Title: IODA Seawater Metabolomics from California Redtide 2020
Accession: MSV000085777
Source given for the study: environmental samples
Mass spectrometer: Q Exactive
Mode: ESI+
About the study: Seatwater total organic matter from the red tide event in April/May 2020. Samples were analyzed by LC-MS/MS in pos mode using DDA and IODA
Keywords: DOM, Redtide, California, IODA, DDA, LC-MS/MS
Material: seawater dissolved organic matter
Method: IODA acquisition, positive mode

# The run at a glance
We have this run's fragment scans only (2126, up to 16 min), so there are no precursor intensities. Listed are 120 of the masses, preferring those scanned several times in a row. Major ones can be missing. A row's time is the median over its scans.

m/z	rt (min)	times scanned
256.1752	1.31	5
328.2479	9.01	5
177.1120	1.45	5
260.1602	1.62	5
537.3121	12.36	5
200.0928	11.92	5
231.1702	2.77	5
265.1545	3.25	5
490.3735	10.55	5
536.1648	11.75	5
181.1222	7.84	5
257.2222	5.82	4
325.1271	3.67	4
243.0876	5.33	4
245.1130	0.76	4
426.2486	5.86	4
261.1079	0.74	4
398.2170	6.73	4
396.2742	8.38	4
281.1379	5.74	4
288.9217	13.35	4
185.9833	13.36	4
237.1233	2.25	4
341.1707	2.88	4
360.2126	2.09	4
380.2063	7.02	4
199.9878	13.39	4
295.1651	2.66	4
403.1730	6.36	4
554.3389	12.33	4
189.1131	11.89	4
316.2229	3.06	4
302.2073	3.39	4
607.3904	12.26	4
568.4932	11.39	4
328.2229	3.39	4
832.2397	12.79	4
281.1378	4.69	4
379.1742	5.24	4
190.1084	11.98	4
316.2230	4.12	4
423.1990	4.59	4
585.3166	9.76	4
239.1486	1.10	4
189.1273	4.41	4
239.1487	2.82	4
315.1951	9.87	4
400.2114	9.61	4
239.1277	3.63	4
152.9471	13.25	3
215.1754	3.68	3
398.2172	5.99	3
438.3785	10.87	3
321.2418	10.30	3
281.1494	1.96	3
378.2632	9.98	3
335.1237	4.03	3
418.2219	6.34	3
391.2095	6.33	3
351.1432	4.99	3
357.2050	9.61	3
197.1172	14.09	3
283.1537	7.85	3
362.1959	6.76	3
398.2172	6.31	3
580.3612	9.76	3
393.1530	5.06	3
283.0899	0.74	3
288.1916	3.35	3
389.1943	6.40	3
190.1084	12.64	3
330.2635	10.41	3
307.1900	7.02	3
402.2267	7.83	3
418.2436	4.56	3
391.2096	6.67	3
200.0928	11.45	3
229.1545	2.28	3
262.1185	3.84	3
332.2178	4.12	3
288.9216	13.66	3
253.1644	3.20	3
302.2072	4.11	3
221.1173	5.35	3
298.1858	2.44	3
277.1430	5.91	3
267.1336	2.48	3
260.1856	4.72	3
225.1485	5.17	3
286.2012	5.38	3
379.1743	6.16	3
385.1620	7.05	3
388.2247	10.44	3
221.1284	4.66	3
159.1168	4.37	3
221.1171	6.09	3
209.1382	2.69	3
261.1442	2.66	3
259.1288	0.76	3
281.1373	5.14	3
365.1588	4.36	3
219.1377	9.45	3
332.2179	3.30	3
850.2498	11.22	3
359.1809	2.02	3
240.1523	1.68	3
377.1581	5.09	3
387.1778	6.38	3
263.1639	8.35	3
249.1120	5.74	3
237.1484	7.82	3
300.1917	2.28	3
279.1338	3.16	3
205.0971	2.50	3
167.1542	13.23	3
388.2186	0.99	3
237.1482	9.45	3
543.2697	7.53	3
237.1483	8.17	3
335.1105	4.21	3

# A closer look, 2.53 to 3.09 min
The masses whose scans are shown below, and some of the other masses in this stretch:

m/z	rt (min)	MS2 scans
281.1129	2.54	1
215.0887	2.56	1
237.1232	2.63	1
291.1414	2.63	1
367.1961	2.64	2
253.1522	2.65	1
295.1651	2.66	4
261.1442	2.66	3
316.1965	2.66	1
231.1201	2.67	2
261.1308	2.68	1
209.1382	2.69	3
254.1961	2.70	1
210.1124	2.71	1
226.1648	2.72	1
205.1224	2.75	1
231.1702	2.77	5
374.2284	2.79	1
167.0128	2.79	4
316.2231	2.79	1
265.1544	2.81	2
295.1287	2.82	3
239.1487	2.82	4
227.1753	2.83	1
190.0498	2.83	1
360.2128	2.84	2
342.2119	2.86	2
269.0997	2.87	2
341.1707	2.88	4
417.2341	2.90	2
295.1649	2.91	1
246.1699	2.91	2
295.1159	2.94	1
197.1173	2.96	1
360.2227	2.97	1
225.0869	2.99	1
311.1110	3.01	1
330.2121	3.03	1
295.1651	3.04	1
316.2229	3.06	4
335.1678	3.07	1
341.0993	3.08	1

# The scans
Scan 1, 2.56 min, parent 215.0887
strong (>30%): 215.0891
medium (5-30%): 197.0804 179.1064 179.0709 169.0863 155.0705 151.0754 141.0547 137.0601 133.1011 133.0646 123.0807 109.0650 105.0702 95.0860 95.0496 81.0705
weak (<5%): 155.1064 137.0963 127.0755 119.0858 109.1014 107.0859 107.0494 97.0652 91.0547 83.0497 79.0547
Low-mass fragments fit 141.0547 C7H9O3+, 105.0702 C8H9+, 91.0547 C7H7+, 79.0547 C6H7+. No formula scored well. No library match.

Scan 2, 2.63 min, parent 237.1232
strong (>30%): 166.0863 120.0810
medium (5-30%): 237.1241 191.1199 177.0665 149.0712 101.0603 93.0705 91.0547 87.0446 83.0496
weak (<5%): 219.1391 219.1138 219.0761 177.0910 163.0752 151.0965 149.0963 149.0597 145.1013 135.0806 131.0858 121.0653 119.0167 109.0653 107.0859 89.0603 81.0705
Tentatively Ala-phe, CC(N)C(=O)NC(Cc1ccccc1)C(=O)O or a related isomer (C12H16N2O3, [M+H]+). (p = 0.52). Likely class: Carboxylic acids and derivatives.
Fragment ions:
83.0496 = C5H7O+ loss of C7H10N2O2
87.0446 = C4H7O2+ loss of C8H10N2O
91.0547 = C7H7+ loss of C5H10N2O3
93.0705 = C7H9+ loss of C5H8N2O3
101.0603 = C5H9O2+ loss of C7H8N2O
120.0810 = C8H10N+ loss of C4H7NO3
121.0653 = C8H9O+ loss of C4H8N2O2
149.0712 = C8H9N2O+ loss of C4H8O2
166.0863 = C9H12NO2+ loss of C3H5NO
177.0665 = C9H9N2O2+ loss of C3H8O
177.0910 = C11H13O2+ loss of CH4N2O
219.1138 = C12H15N2O2+ loss of H2O
237.1241 = C12H17N2O3+ (precursor)
Structure candidates for C12H16N2O3 [M+H]+, most likely first:
Ala-phe, CC(N)C(=O)NC(Cc1ccccc1)C(=O)O: 13%
none of these: 87%

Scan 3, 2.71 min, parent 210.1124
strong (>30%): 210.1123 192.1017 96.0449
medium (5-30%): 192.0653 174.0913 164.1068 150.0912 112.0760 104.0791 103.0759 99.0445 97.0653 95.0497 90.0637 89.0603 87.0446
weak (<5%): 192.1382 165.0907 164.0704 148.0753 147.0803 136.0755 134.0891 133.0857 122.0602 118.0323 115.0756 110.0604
C11H16NO3+; most likely C11H15NO3 as [M+H]+. No structure assigned. (p = 0.84).
Fragment ions:
87.0446 = C4H7O2+ loss of C7H9NO
95.0497 = C6H7O+ loss of C5H9NO2
96.0449 = C5H6NO+ loss of C6H10O2
97.0653 = C6H9O+ loss of C5H7NO2
99.0445 = C5H7O2+ loss of C6H9NO
103.0759 = C5H11O2+ loss of C6H5NO
112.0760 = C6H10NO+ loss of C5H6O2
150.0912 = C9H12NO+ loss of C2H4O2
164.1068 = C10H14NO+ loss of CH2O2
174.0913 = C11H12NO+ loss of 2 H2O
192.1017 = C11H14NO2+ loss of H2O
210.1123 = C11H16NO3+ (precursor)

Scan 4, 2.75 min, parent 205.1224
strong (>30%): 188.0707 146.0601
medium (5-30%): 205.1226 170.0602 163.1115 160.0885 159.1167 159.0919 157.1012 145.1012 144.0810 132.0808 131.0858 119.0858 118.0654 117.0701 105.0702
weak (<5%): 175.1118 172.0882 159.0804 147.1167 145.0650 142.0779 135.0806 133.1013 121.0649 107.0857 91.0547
The ion is C13H17O2+. Possibly formed in the source. Much of the strong signal is not assigned to this ion.

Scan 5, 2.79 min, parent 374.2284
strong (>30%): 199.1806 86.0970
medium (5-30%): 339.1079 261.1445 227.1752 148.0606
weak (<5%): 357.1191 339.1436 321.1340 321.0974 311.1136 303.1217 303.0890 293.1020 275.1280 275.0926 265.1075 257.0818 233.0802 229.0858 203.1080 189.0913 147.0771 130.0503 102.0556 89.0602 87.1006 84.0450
Tentatively Ile-Ile-Glu, CCC(C)C(N)C(=O)NC(C(=O)NC(CCC(=O)O)C(=O)O)C(C)CC or a related isomer (C17H31N3O6, [M+H]+). (p = 0.51).
Fragment ions:
86.0970 = C5H12N+
148.0606 = C5H10NO4+
199.1806 = C11H23N2O+ loss of C6H9NO5
227.1752 = C12H23N2O2+ loss of C5H9NO4
261.1445 = C11H21N2O5+ loss of C6H11NO
Structure candidates for C17H31N3O6 [M+H]+, most likely first:
Ile-Ile-Glu, CCC(C)C(N)C(=O)NC(C(=O)NC(CCC(=O)O)C(=O)O)C(C)CC: 16%
Leu-Leu-Glu, CC(C)CC(N)C(=O)NC(CC(C)C)C(=O)NC(CCC(=O)O)C(=O)O: 10%
Ile-Leu-Glu, CCC(C)C(N)C(=O)NC(CC(C)C)C(=O)NC(CCC(=O)O)C(=O)O: 7%
Leu-Ile-Glu, CCC(C)C(NC(=O)C(N)CC(C)C)C(=O)NC(CCC(=O)O)C(=O)O: 5%
none of these: 62%

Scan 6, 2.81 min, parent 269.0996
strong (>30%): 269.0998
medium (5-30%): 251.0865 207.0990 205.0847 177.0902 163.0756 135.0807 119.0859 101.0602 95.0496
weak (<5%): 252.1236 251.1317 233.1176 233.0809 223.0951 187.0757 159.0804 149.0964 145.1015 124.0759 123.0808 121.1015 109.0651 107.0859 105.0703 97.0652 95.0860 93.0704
Best ion formula, uncertain: C11H18NaO6+. Another ion of the same compound would help confirm this. (p = 0.65).
Fragment ions:
93.0704 = C7H9+ loss of C4H9NaO6
95.0496 = C6H7O+ loss of C5H11NaO5
95.0860 = C7H11+ loss of C4H7NaO6
97.0652 = C6H9O+ loss of C5H9NaO5
101.0602 = C5H9O2+ loss of C6H9NaO4
105.0703 = C8H9+
107.0859 = C8H11+ loss of C3H7NaO6
109.0651 = C7H9O+ loss of C4H9NaO5
119.0859 = C9H11+
149.0964 = C10H13O+
163.0756 = C10H11O2+
205.0847 = C10H14NaO3+ loss of CH2O2 + H2O
207.0990 = C10H16NaO3+ loss of CH2O3
223.0951 = C10H16NaO4+ loss of CH2O2
269.0998 = C11H18NaO6+ (precursor)

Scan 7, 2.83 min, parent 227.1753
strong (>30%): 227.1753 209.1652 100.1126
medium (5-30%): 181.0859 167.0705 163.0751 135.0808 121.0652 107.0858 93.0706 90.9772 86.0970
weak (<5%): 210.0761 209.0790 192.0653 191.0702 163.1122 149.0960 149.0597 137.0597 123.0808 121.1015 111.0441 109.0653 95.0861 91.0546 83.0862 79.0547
The ion is C12H23N2O2+. This scan alone may not settle the call. (p = 0.90).
Fragment ions:
83.0862 = C6H11+ loss of C6H12N2O2
86.0970 = C5H12N+ loss of C7H11NO2
93.0706 = C7H9+ loss of C5H14N2O2
95.0861 = C7H11+ loss of C5H12N2O2
100.1126 = C6H14N+ loss of C6H9NO2
107.0858 = C8H11+ loss of C4H12N2O2
109.0653 = C7H9O+ loss of C5H14N2O
121.0652 = C8H9O+
149.0960 = C10H13O+
163.1122 = C11H15O+
209.1652 = C12H21N2O+ loss of H2O
227.1753 = C12H23N2O2+ (precursor)

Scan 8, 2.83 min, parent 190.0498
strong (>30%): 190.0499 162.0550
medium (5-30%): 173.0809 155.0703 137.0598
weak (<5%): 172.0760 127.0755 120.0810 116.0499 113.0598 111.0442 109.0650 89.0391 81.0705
Tentatively Kynurenic acid, O=C(O)c1cc(=O)c2ccccc2[nH]1 (C10H7NO3, [M+H]+). (p = 0.63).
Fragment ions:
162.0550 = C9H8NO2+ loss of CO
190.0499 = C10H8NO3+ (precursor)
Structure candidates for C10H7NO3 [M+H]+, most likely first:
Kynurenic acid, O=C(O)c1cc(=O)c2ccccc2[nH]1: 63%
8-hydroxy-2-quinolinecarboxylic acid, O=C(O)c1ccc2cccc(O)c2n1: 6%
none of these: 31%

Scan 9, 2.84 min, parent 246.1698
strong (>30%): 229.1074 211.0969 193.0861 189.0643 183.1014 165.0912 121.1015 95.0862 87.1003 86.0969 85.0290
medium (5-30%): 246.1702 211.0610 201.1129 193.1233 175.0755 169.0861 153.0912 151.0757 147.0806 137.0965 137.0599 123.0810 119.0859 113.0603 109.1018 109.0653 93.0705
Best ion formula, uncertain: C12H24NO4+. (p = 0.87).
Fragment ions:
85.0290 = C4H5O2+ loss of C8H19NO2
93.0705 = C7H9+
95.0862 = C7H11+ loss of C5H13NO4
109.0653 = C7H9O+
109.1018 = C8H13+ loss of C4H11NO4
113.0603 = C6H9O2+ loss of C6H15NO2
119.0859 = C9H11+
137.0965 = C9H13O+
147.0806 = C10H11O+
151.0757 = C9H11O2+
153.0912 = C9H13O2+
165.0912 = C10H13O2+
169.0861 = C9H13O3+
183.1014 = C10H15O3+
193.1233 = C12H17O2+ loss of 2 H2O + NH3
201.1129 = C10H17O4+ loss of C2H7N
246.1702 = C12H24NO4+ (precursor)

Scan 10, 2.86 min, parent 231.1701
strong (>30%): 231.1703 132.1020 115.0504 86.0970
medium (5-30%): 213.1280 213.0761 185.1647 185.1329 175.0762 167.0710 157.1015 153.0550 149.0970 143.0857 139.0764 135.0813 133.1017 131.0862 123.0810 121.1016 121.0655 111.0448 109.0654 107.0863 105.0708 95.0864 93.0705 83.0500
C11H23N2O3+; most likely C11H22N2O3 as [M+H]+. No structure assigned. (p = 0.83). Likely class: Carboxylic acids and derivatives.
Fragment ions:
83.0500 = C5H7O+ loss of C6H16N2O2
86.0970 = C5H12N+ loss of C6H11NO3
93.0705 = C7H9+
95.0864 = C7H11+ loss of C4H12N2O3
105.0708 = C8H9+
107.0863 = C8H11+
109.0654 = C7H9O+
111.0448 = C6H7O2+
115.0504 = C4H7N2O2+ loss of C7H16O
121.0655 = C8H9O+
132.1020 = C6H14NO2+ loss of C5H9NO
139.0764 = C8H11O2+
149.0970 = C10H13O+
185.1647 = C10H21N2O+ loss of CH2O2
231.1703 = C11H23N2O3+ (precursor)

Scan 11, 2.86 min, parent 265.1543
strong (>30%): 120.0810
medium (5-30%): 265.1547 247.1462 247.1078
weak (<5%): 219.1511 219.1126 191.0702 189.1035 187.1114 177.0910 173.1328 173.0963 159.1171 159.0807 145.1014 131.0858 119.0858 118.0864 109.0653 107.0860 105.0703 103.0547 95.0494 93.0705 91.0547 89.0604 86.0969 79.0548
[M+H]+ of C14H20N2O3; probably Phenylalanylvaline, CC(C)C(NC(=O)C(N)Cc1ccccc1)C(=O)O or a near isomer. (p = 0.75). Likely class: Carboxylic acids and derivatives.
Fragment ions:
120.0810 = C8H10N+ loss of C6H11NO3
265.1547 = C14H21N2O3+ (precursor)

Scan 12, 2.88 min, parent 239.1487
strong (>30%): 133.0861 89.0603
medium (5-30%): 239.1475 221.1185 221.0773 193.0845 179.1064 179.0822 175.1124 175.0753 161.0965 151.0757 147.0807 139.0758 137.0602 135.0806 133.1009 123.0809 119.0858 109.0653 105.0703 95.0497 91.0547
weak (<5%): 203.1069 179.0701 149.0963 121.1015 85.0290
Tentatively pentaethylene glycol, OCCOCCOCCOCCOCCO or a related isomer (C10H22O6, [M+H]+). (p = 0.63). Likely class: Organooxygen compounds.
Fragment ions:
85.0290 = C4H5O2+
89.0603 = C4H9O2+ loss of C6H14O4
91.0547 = C7H7+
95.0497 = C6H7O+
105.0703 = C8H9+
109.0653 = C7H9O+
119.0858 = C9H11+
137.0602 = C8H9O2+
139.0758 = C8H11O2+
149.0963 = C10H13O+
151.0757 = C9H11O2+
239.1475 = C10H23O6+ (precursor)
Structure candidates for C10H22O6 [M+H]+, most likely first:
pentaethylene glycol, OCCOCCOCCOCCOCCO: 43%
none of these: 57%

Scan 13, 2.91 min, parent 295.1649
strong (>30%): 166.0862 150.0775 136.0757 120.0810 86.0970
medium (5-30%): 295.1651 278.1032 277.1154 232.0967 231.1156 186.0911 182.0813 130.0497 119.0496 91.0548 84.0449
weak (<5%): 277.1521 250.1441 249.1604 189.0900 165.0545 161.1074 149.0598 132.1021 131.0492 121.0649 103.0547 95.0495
C15H23N2O4+; most likely C15H22N2O4 as [M+H]+. No structure assigned. (p = 0.96). Likely class: Carboxylic acids and derivatives.
Fragment ions:
84.0449 = C4H6NO+
86.0970 = C5H12N+
91.0548 = C7H7+
119.0496 = C8H7O+ loss of C7H16N2O3
120.0810 = C8H10N+ loss of C7H13NO4
121.0649 = C8H9O+ loss of C7H14N2O3
130.0497 = C5H8NO3+ loss of C10H15NO
131.0492 = C9H7O+ loss of C6H16N2O3
136.0757 = C8H10NO+ loss of C7H13NO3
166.0862 = C9H12NO2+ loss of C6H11NO2
182.0813 = C9H12NO3+ loss of C6H11NO
186.0911 = C12H12NO+
232.0967 = C13H14NO3+
295.1651 = C15H23N2O4+ (precursor)
Structure candidates for C15H22N2O4 [M+H]+, most likely first:
H-Leu-Tyr-OH, CC(C)CC(N)C(=O)NC(Cc1ccc(O)cc1)C(=O)O: 19%
Ile-Tyr, CCC(C)C(N)C(=O)NC(Cc1ccc(O)cc1)C(=O)O: 6%
none of these: 75%

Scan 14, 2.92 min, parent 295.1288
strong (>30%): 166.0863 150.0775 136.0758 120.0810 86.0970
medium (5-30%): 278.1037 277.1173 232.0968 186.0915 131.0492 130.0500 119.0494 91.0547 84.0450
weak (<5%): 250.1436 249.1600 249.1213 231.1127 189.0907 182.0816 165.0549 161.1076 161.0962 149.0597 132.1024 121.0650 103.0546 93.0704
[M+H]+ of C14H18N2O5, probably Glutamylphenylalanine, NC(CCC(=O)NC(Cc1ccccc1)C(=O)O)C(=O)O. (p = 0.76). Likely class: Carboxylic acids and derivatives.
Fragment ions:
84.0450 = C4H6NO+
86.0970 = C5H12N+
91.0547 = C7H7+ benzyl/tropylium
119.0494 = C8H7O+ loss of C6H12N2O4
120.0810 = C8H10N+ phenylalanine immonium
121.0650 = C8H9O+ loss of C6H10N2O4
130.0500 = C5H8NO3+ (piece *C(=O)CCC(N)C(=O)O)
131.0492 = C9H7O+ loss of C5H12N2O4
136.0758 = C8H10NO+ loss of C6H9NO4
166.0863 = C9H12NO2+ (piece *NC(Cc1ccccc1)C(=O)O)
186.0915 = C12H12NO+ loss of C2H7NO4
232.0968 = C13H14NO3+ loss of CH5NO2
278.1037 = C14H16NO5+ loss of NH3
Structure candidates for C14H18N2O5 [M+H]+, most likely first:
Glutamylphenylalanine, NC(CCC(=O)NC(Cc1ccccc1)C(=O)O)C(=O)O: 76%
none of these: 24%

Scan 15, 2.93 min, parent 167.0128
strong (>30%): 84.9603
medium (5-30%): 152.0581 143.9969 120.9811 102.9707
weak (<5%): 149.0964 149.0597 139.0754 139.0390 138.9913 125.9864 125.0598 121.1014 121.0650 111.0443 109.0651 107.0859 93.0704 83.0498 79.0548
Likely inorganic or metal-containing ion. (p = 0.80)

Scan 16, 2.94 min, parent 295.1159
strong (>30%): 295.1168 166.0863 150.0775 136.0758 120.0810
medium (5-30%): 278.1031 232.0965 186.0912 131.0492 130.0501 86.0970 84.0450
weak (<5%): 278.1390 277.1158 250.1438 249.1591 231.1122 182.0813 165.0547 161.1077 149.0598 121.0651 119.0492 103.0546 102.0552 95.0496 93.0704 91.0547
Low-mass fragments fit 150.0775 C6H8N5+, 136.0758 C8H10NO+, 130.0501 C5H8NO3+, 120.0810 C8H10N+, 86.0970 C5H12N+, 84.0450 C4H6NO+. No formula scored well. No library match.

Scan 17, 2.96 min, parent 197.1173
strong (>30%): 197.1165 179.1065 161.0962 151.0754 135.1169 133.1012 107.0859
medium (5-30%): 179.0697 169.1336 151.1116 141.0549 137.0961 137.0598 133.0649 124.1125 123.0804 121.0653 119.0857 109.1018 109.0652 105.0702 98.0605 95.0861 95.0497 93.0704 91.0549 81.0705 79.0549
[M+H]+ of C11H16O3; probably Loliolide, CC1(C)CC(O)CC2(C)OC(=O)C=C12 or a near isomer. (p = 0.78). Likely class: Benzofurans.
Fragment ions:
79.0549 = C6H7+ loss of C5H10O3
81.0705 = C6H9+ loss of C5H8O3
91.0549 = C7H7+ loss of C4H10O3
93.0704 = C7H9+ loss of C4H8O3
95.0497 = C6H7O+ loss of C5H10O2
95.0861 = C7H11+ loss of C4H6O3
105.0702 = C8H9+ loss of C3H8O3
107.0859 = C8H11+ loss of C3H6O3
109.0652 = C7H9O+ loss of C4H8O2
109.1018 = C8H13+ loss of C3H4O3
119.0857 = C9H11+ loss of C2H6O3
121.0653 = C8H9O+ loss of C3H8O2
133.0649 = C9H9O+
135.1169 = C10H15+ loss of CH2O3
137.0598 = C8H9O2+ loss of C3H8O
137.0961 = C9H13O+ loss of C2H4O2
141.0549 = C7H9O3+ loss of C4H8
151.0754 = C9H11O2+ loss of C2H6O
151.1116 = C10H15O+ loss of CH2O2
161.0962 = C11H13O+ loss of 2 H2O
179.1065 = C11H15O2+ loss of H2O
197.1165 = C11H17O3+ (precursor)
Structure candidates for C11H16O3 [M+H]+, most likely first:
Loliolide, CC1(C)CC(O)CC2(C)OC(=O)C=C12: 41%
none of these: 59%

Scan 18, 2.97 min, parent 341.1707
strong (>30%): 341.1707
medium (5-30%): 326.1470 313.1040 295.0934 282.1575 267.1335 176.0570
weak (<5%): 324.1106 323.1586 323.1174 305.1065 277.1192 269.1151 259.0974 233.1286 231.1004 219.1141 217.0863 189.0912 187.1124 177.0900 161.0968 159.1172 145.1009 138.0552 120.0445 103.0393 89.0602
Likely metal adduct ion. (p = 0.52)

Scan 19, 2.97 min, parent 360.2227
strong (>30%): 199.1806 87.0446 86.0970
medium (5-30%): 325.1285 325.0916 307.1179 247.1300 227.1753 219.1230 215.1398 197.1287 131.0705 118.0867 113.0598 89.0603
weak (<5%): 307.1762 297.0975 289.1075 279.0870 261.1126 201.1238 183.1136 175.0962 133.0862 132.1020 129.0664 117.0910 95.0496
Best ion formula, uncertain: C14H34NO9+. Another ion of the same compound would help confirm this. (p = 0.85).
Fragment ions:
86.0970 = C5H12N+
87.0446 = C4H7O2+
89.0603 = C4H9O2+
113.0598 = C6H9O2+
118.0867 = C5H12NO2+
131.0705 = C6H11O3+
175.0962 = C8H15O4+

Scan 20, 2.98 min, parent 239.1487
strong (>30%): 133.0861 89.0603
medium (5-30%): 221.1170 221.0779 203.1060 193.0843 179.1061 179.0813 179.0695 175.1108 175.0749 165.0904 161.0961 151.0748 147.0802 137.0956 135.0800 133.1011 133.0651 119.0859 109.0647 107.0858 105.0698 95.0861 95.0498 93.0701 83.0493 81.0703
Tentatively pentaethylene glycol, OCCOCCOCCOCCOCCO or a related isomer (C10H22O6, [M+H]+). (p = 0.65).
Fragment ions:
81.0703 = C6H9+
83.0493 = C5H7O+
89.0603 = C4H9O2+ loss of C6H14O4
93.0701 = C7H9+
95.0498 = C6H7O+
95.0861 = C7H11+
105.0698 = C8H9+
107.0858 = C8H11+
109.0647 = C7H9O+
119.0859 = C9H11+
137.0956 = C9H13O+
151.0748 = C9H11O2+
Structure candidates for C10H22O6 [M+H]+, most likely first:
pentaethylene glycol, OCCOCCOCCOCCOCCO: 43%
none of these: 57%

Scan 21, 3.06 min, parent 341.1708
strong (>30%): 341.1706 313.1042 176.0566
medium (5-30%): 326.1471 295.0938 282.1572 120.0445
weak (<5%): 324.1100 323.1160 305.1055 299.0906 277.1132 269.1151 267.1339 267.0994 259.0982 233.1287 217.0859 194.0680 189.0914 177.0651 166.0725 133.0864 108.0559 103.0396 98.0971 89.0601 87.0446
Low-mass fragments fit 108.0559 C5H6N3+, 89.0601 C4H9O2+. No formula scored well. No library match.

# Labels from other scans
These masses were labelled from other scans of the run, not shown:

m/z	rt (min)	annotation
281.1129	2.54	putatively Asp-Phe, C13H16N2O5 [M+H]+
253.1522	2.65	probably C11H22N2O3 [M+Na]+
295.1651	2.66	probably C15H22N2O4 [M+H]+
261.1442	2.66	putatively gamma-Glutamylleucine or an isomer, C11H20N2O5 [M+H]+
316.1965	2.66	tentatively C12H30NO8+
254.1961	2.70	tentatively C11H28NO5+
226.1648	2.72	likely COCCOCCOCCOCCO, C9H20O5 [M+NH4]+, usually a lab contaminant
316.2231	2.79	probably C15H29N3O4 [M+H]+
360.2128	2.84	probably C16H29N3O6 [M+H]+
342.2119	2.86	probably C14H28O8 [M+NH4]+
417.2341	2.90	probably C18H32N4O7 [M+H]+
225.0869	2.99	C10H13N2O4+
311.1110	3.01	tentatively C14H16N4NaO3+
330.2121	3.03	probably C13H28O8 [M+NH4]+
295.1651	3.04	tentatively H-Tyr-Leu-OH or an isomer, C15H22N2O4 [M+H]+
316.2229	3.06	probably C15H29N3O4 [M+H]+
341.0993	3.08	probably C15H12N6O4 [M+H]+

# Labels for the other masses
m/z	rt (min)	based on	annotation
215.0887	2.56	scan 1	unlabelled
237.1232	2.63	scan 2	tentatively Ala-phe or an isomer, C12H16N2O3 [M+H]+
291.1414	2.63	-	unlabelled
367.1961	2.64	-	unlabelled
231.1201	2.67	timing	probably [M+Na]+ of the molecule that gives 226.1648 (likely COCCOCCOCCOCCO), usually a lab contaminant
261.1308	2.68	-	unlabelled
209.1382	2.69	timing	probably [M+H]+ of the molecule that gives 226.1648 (likely COCCOCCOCCOCCO), usually a lab contaminant
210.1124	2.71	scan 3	probably C11H15NO3 [M+H]+
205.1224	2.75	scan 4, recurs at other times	probably C13H17O2+ (the spectrum may be mixed) (perhaps background, or a peak's tail)
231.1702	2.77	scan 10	probably C11H22N2O3 [M+H]+
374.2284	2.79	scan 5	tentatively Ile-Ile-Glu or an isomer, C17H31N3O6 [M+H]+
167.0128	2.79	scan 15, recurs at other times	probably an inorganic or metal-containing ion (perhaps background, or a peak's tail)
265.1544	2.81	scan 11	likely Phenylalanylvaline or an isomer, C14H20N2O3 [M+H]+
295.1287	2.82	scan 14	likely Glutamylphenylalanine, C14H18N2O5 [M+H]+
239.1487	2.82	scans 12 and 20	tentatively pentaethylene glycol or an isomer, C10H22O6 [M+H]+, usually a lab contaminant
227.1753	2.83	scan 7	probably C12H23N2O2+
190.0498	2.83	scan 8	tentatively Kynurenic acid, C10H7NO3 [M+H]+
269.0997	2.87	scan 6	tentatively C11H18NaO6+
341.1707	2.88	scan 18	probably a metal adduct ion
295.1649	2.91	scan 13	probably C15H22N2O4 [M+H]+
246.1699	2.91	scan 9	tentatively C12H24NO4+
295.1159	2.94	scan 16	unlabelled
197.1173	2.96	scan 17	likely Loliolide or an isomer, C11H16O3 [M+H]+
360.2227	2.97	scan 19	tentatively C14H34NO9+
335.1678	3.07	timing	probably [M+Na]+ of the molecule that gives 330.2121 (C13H28O8)

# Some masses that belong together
- At 2.72 min, 3 masses probably come from one molecule, likely COCCOCCOCCOCCO (C9H20O5), usually a lab contaminant: 226.1648 [M+NH4]+, 209.1382 [M+H]+ and 231.1201 [M+Na]+.
- At 3.03 min, 2 masses probably come from one molecule, C13H28O8: 330.2121 [M+NH4]+ and 335.1678 [M+Na]+.